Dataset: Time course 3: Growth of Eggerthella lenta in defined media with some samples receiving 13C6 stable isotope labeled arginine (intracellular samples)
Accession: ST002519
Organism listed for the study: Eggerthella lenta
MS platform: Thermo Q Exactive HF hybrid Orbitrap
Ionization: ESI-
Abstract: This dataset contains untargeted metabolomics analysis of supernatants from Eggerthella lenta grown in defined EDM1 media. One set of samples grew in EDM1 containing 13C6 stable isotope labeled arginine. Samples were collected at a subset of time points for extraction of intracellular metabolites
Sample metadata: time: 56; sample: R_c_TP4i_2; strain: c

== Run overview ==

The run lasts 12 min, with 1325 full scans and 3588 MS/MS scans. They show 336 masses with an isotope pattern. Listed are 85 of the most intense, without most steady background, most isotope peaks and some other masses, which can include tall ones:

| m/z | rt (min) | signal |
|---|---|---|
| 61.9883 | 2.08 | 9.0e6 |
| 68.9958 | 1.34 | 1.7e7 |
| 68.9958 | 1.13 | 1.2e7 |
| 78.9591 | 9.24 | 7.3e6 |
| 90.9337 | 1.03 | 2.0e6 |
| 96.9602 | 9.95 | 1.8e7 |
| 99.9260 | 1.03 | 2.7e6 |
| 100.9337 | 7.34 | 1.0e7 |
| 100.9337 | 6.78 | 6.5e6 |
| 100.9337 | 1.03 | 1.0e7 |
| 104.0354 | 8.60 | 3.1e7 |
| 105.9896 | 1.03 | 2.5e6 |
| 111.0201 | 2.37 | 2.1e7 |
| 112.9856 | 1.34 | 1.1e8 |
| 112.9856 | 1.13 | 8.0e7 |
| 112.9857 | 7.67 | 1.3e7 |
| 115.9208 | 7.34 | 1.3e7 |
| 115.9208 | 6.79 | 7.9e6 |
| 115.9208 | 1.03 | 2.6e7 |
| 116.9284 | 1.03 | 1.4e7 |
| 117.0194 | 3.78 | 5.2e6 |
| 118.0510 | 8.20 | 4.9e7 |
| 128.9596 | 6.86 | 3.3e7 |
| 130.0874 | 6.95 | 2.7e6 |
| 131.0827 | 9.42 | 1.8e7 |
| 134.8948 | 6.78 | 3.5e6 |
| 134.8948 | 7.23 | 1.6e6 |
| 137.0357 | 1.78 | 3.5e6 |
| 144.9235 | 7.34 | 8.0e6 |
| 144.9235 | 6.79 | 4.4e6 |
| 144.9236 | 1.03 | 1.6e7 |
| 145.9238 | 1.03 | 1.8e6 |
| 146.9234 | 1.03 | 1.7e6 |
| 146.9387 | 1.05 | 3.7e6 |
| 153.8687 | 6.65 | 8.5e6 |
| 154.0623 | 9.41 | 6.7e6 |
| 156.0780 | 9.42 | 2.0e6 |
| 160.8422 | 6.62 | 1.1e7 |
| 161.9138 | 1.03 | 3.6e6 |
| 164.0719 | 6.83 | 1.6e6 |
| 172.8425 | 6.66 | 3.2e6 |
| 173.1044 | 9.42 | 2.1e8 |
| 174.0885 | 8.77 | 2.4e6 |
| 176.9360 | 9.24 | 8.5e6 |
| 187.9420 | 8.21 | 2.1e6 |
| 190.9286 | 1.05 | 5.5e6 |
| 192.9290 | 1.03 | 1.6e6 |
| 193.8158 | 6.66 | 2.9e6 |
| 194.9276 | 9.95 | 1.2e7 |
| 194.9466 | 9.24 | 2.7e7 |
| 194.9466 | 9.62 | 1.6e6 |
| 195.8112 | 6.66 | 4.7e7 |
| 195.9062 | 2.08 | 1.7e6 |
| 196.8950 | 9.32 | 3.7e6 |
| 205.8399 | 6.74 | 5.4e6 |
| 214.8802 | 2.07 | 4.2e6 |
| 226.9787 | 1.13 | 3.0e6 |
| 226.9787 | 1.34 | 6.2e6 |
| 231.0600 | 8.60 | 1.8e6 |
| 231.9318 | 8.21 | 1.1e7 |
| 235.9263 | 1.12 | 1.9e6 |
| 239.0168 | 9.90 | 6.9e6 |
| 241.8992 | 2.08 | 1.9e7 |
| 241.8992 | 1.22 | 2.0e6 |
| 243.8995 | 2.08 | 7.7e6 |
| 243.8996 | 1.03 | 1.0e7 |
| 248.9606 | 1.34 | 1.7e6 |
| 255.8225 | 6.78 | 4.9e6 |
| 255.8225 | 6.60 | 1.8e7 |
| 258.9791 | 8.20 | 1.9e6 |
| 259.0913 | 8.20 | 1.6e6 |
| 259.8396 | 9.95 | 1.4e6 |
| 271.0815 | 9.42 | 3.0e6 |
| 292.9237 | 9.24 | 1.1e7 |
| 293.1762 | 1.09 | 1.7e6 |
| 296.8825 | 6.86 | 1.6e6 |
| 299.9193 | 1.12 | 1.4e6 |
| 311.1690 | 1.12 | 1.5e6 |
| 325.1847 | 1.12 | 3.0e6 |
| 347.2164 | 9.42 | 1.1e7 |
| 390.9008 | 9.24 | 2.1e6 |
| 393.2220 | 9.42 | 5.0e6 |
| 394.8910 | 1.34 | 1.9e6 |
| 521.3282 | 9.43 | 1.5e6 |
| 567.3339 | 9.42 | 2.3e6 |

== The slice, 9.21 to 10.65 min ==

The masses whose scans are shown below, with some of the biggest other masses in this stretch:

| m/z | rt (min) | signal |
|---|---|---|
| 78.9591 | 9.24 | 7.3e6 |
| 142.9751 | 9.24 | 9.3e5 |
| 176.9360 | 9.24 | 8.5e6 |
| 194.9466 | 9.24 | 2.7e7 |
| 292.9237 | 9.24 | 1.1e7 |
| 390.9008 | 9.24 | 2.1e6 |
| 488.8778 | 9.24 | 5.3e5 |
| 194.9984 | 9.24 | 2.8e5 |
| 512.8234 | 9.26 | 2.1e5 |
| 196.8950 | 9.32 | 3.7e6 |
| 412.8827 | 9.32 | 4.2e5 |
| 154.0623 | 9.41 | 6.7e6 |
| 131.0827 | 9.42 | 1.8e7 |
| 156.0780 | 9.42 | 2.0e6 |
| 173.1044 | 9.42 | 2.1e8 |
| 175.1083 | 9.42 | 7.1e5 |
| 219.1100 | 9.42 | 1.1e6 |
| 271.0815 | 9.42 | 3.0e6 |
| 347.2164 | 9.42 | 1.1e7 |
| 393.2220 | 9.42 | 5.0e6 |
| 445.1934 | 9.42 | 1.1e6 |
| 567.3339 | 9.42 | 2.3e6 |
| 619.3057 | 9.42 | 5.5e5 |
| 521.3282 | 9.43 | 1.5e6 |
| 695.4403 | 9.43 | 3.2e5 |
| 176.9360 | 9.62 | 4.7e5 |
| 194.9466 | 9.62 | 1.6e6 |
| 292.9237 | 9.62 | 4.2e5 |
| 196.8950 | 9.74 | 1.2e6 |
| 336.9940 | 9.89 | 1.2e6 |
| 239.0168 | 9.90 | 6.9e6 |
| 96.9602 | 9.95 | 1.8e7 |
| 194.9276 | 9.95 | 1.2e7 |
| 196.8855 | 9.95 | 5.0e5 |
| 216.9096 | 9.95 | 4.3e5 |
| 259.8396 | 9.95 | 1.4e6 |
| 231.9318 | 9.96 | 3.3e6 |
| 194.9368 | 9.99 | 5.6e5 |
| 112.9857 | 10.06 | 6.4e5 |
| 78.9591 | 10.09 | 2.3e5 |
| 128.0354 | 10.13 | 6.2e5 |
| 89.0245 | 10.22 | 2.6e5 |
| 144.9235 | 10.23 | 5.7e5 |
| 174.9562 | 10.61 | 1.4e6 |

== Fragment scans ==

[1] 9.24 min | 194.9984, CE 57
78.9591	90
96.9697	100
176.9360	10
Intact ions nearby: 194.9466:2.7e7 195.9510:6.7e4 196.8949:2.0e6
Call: Reads as inorganic or metal-containing ion. The spectrum may be mixed.

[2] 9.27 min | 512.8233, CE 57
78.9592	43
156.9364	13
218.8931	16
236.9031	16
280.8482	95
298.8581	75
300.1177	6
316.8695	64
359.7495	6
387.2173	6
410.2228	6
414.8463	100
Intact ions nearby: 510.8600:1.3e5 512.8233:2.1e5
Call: Reads as inorganic or metal-containing ion.

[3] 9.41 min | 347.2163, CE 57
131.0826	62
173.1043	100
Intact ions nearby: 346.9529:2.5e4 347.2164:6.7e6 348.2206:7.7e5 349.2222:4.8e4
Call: The ion is C12H27N8O4-. Class: Carboxylic acids and derivatives.
Peak formulas, by exact mass: 173.1043: C6H13N4O2-; 131.0826: C5H11N2O2-

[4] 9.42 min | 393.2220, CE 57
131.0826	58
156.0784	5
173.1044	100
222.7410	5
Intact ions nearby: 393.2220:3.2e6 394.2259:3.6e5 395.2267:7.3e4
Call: Comes out with scan 3, and together they fit one molecule, C12H28N8O4, as [M-H]- there and [M+HCOO]- here. The ion is then C13H29N8O6-.
Peak formulas, by exact mass: 173.1044: C6H13N4O2-; 156.0784: C6H10N3O2-; 131.0826: C5H11N2O2-

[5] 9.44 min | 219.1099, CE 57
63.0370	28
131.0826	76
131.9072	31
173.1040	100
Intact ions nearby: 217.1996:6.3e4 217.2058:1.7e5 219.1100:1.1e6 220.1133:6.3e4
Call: The ion is C7H15N4O4-.
Peak formulas, by exact mass: 173.1040: C6H13N4O2- loss of CH2O2; 131.0826: C5H11N2O2- loss of C2H4N2O2

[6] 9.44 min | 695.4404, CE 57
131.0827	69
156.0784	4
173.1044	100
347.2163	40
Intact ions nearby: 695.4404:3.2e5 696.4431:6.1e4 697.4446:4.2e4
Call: Elutes with scan 3, and together they fit one molecule, C12H28N8O4, as [M-H]- there and [2M-H]- here. Without that clue: No confident formula. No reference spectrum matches.

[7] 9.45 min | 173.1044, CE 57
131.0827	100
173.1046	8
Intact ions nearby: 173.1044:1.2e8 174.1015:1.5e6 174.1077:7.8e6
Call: Elutes with scan 5, and together they fit one molecule, C6H14N4O2, as [M+HCOO]- there and [M-H]- here. That would make the ion C6H13N4O2-.
Peak formulas, by exact mass: 173.1046: precursor; 131.0827: C5H11N2O2- loss of CH2N2

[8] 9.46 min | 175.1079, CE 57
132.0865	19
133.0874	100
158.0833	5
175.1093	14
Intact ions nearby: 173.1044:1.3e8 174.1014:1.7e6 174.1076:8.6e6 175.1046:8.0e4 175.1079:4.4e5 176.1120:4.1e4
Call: Ion formula probably C7H15N2O3-.
Peak formulas, by exact mass: 175.1093: precursor; 158.0833: C7H12NO3- loss of NH3; 133.0874: C6H13O3- loss of CH2N2

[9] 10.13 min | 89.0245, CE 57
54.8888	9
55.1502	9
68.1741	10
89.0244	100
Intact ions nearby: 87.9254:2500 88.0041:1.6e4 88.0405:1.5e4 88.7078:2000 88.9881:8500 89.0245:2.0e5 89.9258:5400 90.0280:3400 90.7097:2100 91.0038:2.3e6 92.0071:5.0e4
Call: Ion formula probably C3H5O3-. This scan alone may not settle the call.

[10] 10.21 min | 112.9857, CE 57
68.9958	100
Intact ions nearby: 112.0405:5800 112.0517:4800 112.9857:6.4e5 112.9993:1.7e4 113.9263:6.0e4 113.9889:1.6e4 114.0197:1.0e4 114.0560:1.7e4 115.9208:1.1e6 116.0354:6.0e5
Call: [M-H]- of C2HF3O2; best candidate, uncertain: Trifluoroacetic acid, O=C(O)C(F)(F)F. Class: Carboxylic acids and derivatives. This scan alone may not settle the call.
Possible structures for C2HF3O2 [M-H]- (probability): Trifluoroacetic acid, O=C(O)C(F)(F)F: 59%; 2,2-difluoro-2-hydroxyacetyl fluoride, O=C(F)C(O)(F)F: 6%; difluoromethyl carbonofluoridate, O=C(F)OC(F)F: 4%; other: 31%
Peak formulas, by exact mass: 68.9958: CF3- loss of CO2

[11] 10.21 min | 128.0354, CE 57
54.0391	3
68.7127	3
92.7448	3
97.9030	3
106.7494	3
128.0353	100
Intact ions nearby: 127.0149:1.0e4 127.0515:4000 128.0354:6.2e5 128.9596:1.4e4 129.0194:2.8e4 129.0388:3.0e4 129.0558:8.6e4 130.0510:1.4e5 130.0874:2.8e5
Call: Ion formula probably C5H6NO3-. This scan alone may not settle the call.

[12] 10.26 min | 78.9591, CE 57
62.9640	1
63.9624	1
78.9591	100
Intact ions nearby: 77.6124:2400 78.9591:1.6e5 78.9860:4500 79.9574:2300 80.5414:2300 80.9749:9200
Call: Reads as inorganic or metal-containing ion. This scan alone may not settle the call.

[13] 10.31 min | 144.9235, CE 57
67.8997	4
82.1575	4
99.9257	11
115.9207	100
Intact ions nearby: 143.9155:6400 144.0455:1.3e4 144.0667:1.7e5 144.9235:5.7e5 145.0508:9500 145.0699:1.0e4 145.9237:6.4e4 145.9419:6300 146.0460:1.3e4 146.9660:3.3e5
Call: Reads as inorganic or metal-containing ion. This scan alone may not settle the call.

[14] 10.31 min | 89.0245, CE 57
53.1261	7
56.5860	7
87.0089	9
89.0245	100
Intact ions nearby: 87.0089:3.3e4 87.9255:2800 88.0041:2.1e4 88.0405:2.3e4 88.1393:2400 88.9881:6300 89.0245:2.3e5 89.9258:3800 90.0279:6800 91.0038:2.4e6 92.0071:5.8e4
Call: Ion formula probably C3H5O3-. This scan alone may not settle the call.

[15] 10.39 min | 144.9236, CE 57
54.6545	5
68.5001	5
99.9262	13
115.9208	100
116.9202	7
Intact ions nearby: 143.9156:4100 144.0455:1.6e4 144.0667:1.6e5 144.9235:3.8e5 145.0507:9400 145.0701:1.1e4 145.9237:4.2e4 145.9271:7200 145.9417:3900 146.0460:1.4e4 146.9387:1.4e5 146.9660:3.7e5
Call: Reads as inorganic or metal-containing ion.

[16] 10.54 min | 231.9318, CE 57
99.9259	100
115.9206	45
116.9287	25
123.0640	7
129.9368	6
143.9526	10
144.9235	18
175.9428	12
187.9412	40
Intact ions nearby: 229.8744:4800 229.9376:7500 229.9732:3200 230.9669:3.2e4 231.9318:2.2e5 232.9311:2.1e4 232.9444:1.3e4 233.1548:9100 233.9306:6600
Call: Reads as inorganic or metal-containing ion.

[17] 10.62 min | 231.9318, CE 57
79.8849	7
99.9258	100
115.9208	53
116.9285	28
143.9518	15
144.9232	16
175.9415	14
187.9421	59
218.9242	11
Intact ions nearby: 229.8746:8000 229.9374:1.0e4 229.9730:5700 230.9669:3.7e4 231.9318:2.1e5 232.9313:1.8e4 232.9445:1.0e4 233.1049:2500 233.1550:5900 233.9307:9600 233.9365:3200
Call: Reads as inorganic or metal-containing ion.

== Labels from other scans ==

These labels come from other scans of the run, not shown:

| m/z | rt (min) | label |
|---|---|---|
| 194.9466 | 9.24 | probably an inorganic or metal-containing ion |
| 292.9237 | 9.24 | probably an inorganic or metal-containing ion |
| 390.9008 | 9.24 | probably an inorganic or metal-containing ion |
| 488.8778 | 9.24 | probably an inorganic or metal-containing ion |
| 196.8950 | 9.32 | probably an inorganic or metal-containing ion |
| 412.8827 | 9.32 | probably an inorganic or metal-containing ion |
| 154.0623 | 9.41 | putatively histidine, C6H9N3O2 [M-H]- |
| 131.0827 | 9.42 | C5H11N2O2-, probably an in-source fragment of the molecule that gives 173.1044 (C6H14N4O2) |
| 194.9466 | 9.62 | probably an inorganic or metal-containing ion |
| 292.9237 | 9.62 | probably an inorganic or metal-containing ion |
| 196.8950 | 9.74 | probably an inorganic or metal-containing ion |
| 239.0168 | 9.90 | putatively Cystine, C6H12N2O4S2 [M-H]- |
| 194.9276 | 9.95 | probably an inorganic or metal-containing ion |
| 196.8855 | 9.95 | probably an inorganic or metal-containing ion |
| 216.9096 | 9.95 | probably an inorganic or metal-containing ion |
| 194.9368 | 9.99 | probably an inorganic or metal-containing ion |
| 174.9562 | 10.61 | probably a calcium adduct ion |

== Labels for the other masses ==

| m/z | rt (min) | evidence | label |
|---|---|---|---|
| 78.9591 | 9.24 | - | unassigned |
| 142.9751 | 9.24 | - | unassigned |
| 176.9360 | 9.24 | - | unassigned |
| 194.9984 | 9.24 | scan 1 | probably an inorganic or metal-containing ion |
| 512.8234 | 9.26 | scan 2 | probably an inorganic or metal-containing ion |
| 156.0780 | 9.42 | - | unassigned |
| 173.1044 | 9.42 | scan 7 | C6H13N4O2-, which with 219.1100, 347.2164 and 131.0827 fits [M-H]- of C6H14N4O2 |
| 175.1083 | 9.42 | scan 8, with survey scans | probably an isotope peak of 173.1044, and not the ion that its scan alone suggests |
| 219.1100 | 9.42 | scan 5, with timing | probably [M+HCOO]- of the molecule that gives 173.1044 (C6H14N4O2) |
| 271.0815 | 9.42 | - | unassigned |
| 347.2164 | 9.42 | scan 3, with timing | probably [2M-H]- of the molecule that gives 173.1044 (C6H14N4O2) |
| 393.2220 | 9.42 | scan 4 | probably C13H29N8O6-, which with 695.4403 fits [M+HCOO]- of C12H28N8O4 |
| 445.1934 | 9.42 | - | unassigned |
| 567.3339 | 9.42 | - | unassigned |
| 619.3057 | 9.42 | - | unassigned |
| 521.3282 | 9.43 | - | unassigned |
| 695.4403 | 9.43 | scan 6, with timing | probably [2M-H]- of the molecule that gives 393.2220 (C12H28N8O4) |
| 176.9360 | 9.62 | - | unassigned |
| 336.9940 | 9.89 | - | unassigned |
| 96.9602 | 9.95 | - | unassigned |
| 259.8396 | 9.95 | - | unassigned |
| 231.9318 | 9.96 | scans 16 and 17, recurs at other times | probably an inorganic or metal-containing ion (perhaps background, or a peak's tail) |
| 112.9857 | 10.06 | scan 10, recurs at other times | tentatively Trifluoroacetic acid, C2HF3O2 [M-H]-, usually a lab contaminant (perhaps background, or a peak's tail) |
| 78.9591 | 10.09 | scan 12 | probably an inorganic or metal-containing ion |
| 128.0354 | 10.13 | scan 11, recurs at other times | tentatively C5H6NO3- (perhaps background, or a peak's tail) |
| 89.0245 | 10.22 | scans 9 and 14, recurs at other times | tentatively C3H5O3- (perhaps background, or a peak's tail) |
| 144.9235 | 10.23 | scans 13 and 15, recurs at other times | probably an inorganic or metal-containing ion (perhaps background, or a peak's tail) |

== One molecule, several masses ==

- At 9.42 min, 4 masses probably come from one molecule, C6H14N4O2: 173.1044 [M-H]-, 219.1100 [M+HCOO]-, 347.2164 [2M-H]- and 131.0827 fragment.
- At 9.42 min, 2 masses probably come from one molecule, C12H28N8O4: 393.2220 [M+HCOO]- and 695.4403 [2M-H]-.